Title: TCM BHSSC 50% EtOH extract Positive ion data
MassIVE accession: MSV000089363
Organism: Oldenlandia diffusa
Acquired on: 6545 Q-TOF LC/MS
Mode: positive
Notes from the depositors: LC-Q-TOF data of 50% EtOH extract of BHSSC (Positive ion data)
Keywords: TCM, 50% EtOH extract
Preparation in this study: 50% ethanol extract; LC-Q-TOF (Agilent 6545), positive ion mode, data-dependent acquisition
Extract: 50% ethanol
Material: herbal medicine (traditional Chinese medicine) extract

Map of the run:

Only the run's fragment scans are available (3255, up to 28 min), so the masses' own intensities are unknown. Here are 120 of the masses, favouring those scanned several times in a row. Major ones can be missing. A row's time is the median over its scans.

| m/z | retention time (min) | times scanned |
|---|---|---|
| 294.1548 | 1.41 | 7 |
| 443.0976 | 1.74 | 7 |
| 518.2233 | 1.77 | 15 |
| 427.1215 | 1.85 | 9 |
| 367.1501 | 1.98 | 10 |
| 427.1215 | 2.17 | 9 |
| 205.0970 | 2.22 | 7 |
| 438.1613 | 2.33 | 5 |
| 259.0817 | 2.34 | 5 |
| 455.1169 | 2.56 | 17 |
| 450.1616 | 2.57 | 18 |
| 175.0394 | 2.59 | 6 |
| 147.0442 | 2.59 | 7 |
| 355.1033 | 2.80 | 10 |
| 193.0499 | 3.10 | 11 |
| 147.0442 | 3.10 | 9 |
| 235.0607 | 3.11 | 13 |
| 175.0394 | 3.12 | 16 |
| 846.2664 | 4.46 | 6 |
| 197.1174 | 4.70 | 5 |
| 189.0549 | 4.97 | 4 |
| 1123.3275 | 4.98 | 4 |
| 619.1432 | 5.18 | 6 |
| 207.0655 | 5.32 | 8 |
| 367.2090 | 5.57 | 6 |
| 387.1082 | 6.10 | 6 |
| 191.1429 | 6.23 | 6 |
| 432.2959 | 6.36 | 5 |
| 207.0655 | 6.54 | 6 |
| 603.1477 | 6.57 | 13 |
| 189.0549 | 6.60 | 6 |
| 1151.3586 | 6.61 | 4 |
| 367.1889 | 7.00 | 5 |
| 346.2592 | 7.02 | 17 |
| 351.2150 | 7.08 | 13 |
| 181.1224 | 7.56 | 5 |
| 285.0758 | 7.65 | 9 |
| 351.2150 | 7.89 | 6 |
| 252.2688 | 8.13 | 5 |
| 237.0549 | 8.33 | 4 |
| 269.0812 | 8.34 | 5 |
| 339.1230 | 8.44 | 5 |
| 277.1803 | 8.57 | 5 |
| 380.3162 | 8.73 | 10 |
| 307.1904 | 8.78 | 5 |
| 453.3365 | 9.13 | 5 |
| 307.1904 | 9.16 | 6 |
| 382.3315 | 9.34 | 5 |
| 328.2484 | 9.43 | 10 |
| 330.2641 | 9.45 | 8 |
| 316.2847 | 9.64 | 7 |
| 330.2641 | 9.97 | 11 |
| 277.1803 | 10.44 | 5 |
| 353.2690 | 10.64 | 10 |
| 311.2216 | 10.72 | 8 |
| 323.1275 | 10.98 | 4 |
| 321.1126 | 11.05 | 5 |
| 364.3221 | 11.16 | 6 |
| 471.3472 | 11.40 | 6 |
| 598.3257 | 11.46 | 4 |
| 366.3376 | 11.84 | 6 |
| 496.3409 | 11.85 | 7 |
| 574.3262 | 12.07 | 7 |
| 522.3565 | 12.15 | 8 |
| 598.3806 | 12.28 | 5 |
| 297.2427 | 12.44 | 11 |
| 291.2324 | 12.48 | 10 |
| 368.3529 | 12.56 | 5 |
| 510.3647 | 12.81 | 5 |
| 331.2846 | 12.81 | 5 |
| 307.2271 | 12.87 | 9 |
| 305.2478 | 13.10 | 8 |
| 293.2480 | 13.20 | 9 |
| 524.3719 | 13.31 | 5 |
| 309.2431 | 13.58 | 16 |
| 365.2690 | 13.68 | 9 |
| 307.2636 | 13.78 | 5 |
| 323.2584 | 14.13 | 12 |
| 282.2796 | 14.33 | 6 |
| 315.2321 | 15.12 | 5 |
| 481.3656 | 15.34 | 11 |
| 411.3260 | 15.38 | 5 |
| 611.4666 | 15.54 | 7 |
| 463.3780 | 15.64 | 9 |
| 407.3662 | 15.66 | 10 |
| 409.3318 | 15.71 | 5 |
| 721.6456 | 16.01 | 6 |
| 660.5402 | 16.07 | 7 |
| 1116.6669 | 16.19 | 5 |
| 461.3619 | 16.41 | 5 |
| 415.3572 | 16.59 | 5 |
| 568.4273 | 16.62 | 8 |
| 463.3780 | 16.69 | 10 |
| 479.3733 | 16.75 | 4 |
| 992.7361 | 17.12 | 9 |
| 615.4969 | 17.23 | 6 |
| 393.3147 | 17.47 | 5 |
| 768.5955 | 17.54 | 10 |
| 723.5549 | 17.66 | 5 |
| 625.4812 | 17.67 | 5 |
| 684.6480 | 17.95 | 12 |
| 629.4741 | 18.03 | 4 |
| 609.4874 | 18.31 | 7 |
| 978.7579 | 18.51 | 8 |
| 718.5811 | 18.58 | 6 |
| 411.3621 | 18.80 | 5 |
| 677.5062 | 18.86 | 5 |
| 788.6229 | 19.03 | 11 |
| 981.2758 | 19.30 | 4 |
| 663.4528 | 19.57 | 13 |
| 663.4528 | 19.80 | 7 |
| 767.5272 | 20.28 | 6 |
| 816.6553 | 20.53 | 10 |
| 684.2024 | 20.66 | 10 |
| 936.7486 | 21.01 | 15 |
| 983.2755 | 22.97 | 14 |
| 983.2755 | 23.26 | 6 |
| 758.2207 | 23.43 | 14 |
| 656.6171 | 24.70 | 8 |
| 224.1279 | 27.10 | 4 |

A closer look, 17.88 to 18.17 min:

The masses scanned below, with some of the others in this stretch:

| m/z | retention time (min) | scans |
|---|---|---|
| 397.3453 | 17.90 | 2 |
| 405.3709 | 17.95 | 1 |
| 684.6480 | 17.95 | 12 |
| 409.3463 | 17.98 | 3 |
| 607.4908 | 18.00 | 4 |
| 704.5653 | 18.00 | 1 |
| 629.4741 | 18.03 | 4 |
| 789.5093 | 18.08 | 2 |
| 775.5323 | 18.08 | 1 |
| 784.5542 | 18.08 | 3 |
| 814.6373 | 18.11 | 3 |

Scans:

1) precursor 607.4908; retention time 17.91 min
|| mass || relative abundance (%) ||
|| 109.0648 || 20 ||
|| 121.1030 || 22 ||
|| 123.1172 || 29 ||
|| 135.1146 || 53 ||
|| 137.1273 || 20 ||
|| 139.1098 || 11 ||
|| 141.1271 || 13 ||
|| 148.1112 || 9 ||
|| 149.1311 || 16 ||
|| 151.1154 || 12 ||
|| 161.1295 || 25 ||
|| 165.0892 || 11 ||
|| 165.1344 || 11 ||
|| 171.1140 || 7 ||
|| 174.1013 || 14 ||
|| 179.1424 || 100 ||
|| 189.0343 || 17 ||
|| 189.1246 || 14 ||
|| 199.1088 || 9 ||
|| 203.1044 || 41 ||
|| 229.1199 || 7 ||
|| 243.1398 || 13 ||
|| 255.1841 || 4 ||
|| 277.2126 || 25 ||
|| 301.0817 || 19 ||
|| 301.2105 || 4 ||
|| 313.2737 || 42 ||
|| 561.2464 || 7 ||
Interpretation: Low-mass fragments fit 174.1013 C10H12N3+, 149.1311 C11H17+, 141.1271 C9H17O+, 123.1172 C9H15+, 109.0648 C7H9O+. Formula: undetermined. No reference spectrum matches.

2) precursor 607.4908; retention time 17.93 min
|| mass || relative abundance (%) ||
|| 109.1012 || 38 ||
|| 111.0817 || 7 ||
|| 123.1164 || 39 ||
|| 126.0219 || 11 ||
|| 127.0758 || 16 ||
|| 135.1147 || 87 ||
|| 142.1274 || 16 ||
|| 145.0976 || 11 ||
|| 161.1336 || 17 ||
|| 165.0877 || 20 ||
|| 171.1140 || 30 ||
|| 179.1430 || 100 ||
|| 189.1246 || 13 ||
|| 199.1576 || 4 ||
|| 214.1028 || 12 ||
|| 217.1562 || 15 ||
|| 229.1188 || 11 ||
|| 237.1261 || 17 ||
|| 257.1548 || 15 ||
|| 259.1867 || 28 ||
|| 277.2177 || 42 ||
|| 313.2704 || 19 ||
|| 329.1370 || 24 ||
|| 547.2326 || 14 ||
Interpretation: Low-mass fragments fit 127.0758 C7H11O2+, 123.1164 C9H15+, 109.1012 C8H13+. Formula: undetermined. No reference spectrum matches.

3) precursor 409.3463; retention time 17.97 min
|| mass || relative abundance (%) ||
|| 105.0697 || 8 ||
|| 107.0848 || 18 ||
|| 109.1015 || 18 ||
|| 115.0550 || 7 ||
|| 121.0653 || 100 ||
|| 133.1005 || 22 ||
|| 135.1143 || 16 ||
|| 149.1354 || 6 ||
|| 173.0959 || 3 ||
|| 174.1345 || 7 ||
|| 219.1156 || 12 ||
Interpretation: Best ion formula, uncertain: C29H45O+.
Structure candidates for C29H44O [M+H]+, most likely first: CC(C)=CCC(C)=CCCC(C)=CCCC(C)=CCCC(C)=CCCc1ccoc1: 14%; CC=C(CCC(C)C1CCC2C3CCC4=CC(=O)C=CC4(C)C3CCC12C)C(C)C: 5%; CCC=CCOCc1ccc(C2CCC(C3CCC(C=CCCC)CC3)CC2)cc1: 4%; CCC(C=CC(C)C1CCC2C3CCC4=CC(=O)C=CC4(C)C3CCC12C)C(C)C: 3%; not listed: 74%

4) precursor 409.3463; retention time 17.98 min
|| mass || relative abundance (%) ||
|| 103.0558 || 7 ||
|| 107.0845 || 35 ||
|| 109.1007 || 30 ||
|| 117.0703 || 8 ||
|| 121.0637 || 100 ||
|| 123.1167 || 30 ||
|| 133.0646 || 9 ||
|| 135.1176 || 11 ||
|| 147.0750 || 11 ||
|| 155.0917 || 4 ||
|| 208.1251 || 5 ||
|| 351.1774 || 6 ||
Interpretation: Fragment formulas: 121.0637 C8H9O+, 107.0845 C8H11+. Best ion formula, uncertain: C29H45O+.

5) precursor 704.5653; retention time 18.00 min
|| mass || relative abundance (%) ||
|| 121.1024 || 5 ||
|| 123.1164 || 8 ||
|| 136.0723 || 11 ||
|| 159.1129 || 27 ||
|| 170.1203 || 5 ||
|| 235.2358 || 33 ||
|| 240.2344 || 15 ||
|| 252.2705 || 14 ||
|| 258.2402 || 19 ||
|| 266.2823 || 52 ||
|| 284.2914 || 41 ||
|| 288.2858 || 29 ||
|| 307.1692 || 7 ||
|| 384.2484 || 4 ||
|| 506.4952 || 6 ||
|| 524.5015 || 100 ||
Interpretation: Precursor loses C6H12O6 to 524.5015. Fragments: 524.5015 C33H66NO3+, 307.1692 C21H23O2+, 266.2823 C18H36N+, 123.1164 C9H15+. Lipid HexCer 33:0;O3 (C39H77NO9, [M+H]+); chains and positions are not fixed.

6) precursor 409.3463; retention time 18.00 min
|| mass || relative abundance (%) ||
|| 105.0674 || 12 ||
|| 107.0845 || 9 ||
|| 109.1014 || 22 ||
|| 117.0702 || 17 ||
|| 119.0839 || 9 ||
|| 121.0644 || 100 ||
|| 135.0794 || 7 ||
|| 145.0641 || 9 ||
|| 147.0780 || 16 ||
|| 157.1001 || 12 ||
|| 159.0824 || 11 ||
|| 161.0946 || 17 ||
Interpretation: Best ion formula, uncertain: C29H45O+.

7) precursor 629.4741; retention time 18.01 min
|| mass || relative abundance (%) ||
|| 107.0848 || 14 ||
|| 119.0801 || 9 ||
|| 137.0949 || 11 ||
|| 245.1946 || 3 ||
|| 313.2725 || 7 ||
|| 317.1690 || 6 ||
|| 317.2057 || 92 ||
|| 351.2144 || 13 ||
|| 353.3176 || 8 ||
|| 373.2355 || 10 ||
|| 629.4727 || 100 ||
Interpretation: Peaks explained: 137.0949 C9H13O+, 107.0848 C8H11+. Best ion formula, uncertain: C37H66NaO6+.

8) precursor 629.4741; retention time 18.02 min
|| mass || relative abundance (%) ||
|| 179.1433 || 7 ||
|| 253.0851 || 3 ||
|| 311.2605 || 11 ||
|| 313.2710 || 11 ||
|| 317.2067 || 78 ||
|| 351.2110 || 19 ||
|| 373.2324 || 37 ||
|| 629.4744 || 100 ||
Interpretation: Assigned product ions: 373.2324 C21H34NaO4+, 351.2110 C18H32NaO5+, 317.2067 C18H30NaO3+. Best ion formula, uncertain: C37H66NaO6+.

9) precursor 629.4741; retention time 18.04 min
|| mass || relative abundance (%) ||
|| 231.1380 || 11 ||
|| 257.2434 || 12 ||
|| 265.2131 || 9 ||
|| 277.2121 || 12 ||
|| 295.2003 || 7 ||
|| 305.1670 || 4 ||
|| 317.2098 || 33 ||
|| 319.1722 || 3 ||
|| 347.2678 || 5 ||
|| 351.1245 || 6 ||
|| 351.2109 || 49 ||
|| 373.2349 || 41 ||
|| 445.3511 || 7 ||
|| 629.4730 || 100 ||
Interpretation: Best ion formula, uncertain: C37H66NaO6+.

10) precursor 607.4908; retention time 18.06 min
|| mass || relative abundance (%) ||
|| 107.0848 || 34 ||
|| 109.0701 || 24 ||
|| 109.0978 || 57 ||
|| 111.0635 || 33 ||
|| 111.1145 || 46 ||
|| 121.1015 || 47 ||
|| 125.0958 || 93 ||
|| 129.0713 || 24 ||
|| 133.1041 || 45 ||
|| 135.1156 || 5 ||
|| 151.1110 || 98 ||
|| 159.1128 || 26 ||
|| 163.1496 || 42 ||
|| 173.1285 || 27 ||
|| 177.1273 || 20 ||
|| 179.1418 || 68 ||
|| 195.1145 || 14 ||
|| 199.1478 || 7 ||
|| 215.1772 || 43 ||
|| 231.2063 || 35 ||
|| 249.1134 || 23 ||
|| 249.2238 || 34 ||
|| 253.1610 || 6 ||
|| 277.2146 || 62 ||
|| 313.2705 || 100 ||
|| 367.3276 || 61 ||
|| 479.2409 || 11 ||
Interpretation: Best ion formula, uncertain: C37H67O6+. This ion alone may not settle the call. Some main peaks are unassigned, so the spectrum may be mixed.

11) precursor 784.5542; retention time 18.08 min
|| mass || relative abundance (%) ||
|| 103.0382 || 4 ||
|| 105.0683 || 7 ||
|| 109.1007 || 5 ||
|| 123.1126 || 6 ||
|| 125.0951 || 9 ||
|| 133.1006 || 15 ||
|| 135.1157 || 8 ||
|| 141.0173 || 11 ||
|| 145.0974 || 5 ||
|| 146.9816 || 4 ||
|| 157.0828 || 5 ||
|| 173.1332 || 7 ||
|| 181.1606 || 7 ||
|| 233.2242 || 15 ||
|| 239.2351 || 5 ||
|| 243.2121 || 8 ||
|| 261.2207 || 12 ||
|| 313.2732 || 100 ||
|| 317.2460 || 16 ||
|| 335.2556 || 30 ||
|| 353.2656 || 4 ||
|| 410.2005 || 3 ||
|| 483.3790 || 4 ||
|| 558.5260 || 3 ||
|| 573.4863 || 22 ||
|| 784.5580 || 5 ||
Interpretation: Low-mass fragments fit 135.1157 C10H15+. Formula: undetermined. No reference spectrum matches.

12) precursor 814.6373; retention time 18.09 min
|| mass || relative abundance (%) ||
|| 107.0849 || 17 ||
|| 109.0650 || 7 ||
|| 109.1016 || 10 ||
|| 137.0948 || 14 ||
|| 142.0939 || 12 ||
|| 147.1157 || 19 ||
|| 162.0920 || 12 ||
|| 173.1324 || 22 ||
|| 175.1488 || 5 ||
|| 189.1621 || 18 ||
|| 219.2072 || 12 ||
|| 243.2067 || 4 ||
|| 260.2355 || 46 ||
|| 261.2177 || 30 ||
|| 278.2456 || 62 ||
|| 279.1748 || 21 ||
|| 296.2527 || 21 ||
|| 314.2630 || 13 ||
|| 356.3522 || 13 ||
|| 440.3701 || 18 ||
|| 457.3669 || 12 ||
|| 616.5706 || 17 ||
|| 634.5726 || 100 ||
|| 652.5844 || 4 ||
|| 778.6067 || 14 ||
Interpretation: Precursor loses C6H12O6 to 634.5726. Assigned ions: 634.5726 C40H76NO4+, 278.2456 C18H32NO+, 260.2355 C18H30N+. Ion C46H88NO10+, likely [M+H]+ of C46H87NO10; structure open. Class: Sphingolipids.

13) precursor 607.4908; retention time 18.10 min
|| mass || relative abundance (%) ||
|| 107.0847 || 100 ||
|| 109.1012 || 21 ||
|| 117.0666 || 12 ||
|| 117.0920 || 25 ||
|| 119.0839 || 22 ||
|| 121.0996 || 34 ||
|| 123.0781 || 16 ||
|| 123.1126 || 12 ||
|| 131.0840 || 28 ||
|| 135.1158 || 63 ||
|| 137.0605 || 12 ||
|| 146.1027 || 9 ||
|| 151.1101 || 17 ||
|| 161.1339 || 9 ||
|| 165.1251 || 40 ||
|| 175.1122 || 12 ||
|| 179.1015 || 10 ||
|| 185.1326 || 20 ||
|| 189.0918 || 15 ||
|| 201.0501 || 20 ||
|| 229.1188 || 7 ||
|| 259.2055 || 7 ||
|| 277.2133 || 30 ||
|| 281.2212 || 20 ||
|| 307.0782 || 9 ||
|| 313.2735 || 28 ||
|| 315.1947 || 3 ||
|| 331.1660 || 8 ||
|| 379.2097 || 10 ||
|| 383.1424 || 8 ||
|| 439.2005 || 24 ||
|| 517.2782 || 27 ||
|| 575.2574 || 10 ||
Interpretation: Best ion formula, uncertain: C37H67O6+. This ion alone may not settle the call.

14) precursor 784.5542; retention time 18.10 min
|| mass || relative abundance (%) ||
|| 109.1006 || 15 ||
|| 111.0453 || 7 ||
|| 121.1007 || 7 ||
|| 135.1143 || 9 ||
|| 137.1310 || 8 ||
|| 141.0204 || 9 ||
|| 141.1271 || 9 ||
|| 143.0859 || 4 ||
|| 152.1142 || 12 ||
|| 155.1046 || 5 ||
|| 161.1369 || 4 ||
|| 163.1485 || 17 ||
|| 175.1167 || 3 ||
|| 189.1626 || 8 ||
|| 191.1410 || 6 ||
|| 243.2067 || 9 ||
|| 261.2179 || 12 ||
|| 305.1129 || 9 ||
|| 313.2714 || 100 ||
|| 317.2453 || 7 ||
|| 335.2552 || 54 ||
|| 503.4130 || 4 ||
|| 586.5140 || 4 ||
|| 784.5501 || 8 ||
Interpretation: Low-mass fragments fit 163.1485 C12H19+, 141.1271 C9H17O+, 109.1006 C8H13+. Formula: undetermined. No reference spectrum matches.

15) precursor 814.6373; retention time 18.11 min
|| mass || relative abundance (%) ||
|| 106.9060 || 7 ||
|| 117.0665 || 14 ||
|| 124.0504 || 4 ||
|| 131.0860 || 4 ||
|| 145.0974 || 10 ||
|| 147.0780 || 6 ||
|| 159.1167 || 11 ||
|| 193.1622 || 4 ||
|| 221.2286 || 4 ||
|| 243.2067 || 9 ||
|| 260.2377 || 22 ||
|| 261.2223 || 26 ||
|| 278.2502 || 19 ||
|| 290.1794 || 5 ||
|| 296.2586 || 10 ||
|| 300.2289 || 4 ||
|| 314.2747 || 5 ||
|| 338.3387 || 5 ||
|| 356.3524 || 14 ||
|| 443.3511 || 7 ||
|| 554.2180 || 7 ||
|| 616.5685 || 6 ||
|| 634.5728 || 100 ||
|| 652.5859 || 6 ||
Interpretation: Precursor loses C6H12O6 to 634.5728. Ion C46H88NO10+, likely [M+H]+ of C46H87NO10; structure open. This scan alone may not settle the call.

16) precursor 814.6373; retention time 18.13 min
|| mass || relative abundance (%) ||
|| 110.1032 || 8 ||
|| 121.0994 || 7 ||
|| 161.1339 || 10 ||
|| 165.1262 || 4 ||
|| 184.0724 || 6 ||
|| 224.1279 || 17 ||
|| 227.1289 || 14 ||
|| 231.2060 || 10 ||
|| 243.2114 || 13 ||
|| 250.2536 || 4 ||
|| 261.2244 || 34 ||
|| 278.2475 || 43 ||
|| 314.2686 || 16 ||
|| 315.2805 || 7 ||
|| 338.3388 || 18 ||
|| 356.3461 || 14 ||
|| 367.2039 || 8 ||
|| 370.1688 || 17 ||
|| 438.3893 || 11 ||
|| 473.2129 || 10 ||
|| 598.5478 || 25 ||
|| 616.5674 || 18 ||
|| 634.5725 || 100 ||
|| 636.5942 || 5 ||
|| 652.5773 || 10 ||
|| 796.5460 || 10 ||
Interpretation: Precursor loses C6H12O6 to 634.5725. Assigned ions: 634.5725 C40H76NO4+, 616.5674 C40H74NO3+, 370.1688 C14H28NO10+, 338.3388 C22H44NO+, 278.2475 C18H32NO+, 224.1279 C12H18NO3+. Ion C46H88NO10+, likely [M+H]+ of C46H87NO10; structure open.

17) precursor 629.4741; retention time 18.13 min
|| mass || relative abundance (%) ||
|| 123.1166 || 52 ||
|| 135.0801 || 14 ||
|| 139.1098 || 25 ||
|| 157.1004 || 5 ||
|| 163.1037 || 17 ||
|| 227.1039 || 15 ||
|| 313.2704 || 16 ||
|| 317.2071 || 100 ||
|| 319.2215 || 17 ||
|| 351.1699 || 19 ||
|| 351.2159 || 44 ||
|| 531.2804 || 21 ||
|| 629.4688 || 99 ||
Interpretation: Peaks explained: 351.2159 C20H31O5+, 319.2215 C18H32NaO3+, 317.2071 C18H30NaO3+, 227.1039 C13H16NaO2+, 139.1098 C7H16NaO+, 123.1166 C9H15+. Best ion formula, uncertain: C37H66NaO6+.

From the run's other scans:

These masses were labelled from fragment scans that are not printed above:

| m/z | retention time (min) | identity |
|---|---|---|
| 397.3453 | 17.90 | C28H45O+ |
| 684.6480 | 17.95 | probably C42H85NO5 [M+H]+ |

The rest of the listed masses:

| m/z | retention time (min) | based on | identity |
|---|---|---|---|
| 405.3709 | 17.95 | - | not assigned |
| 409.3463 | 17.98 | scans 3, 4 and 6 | tentatively C29H45O+ |
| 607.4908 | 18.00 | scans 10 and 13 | tentatively C37H67O6+ (the spectrum may be mixed) |
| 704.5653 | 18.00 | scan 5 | likely HexCer 33:0;O3, C39H77NO9 [M+H]+ |
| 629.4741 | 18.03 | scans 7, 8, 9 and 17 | tentatively C37H66NaO6+ |
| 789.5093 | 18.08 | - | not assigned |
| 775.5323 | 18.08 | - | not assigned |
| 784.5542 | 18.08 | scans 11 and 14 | not assigned |
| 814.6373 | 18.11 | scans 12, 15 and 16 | probably C46H87NO10 [M+H]+ |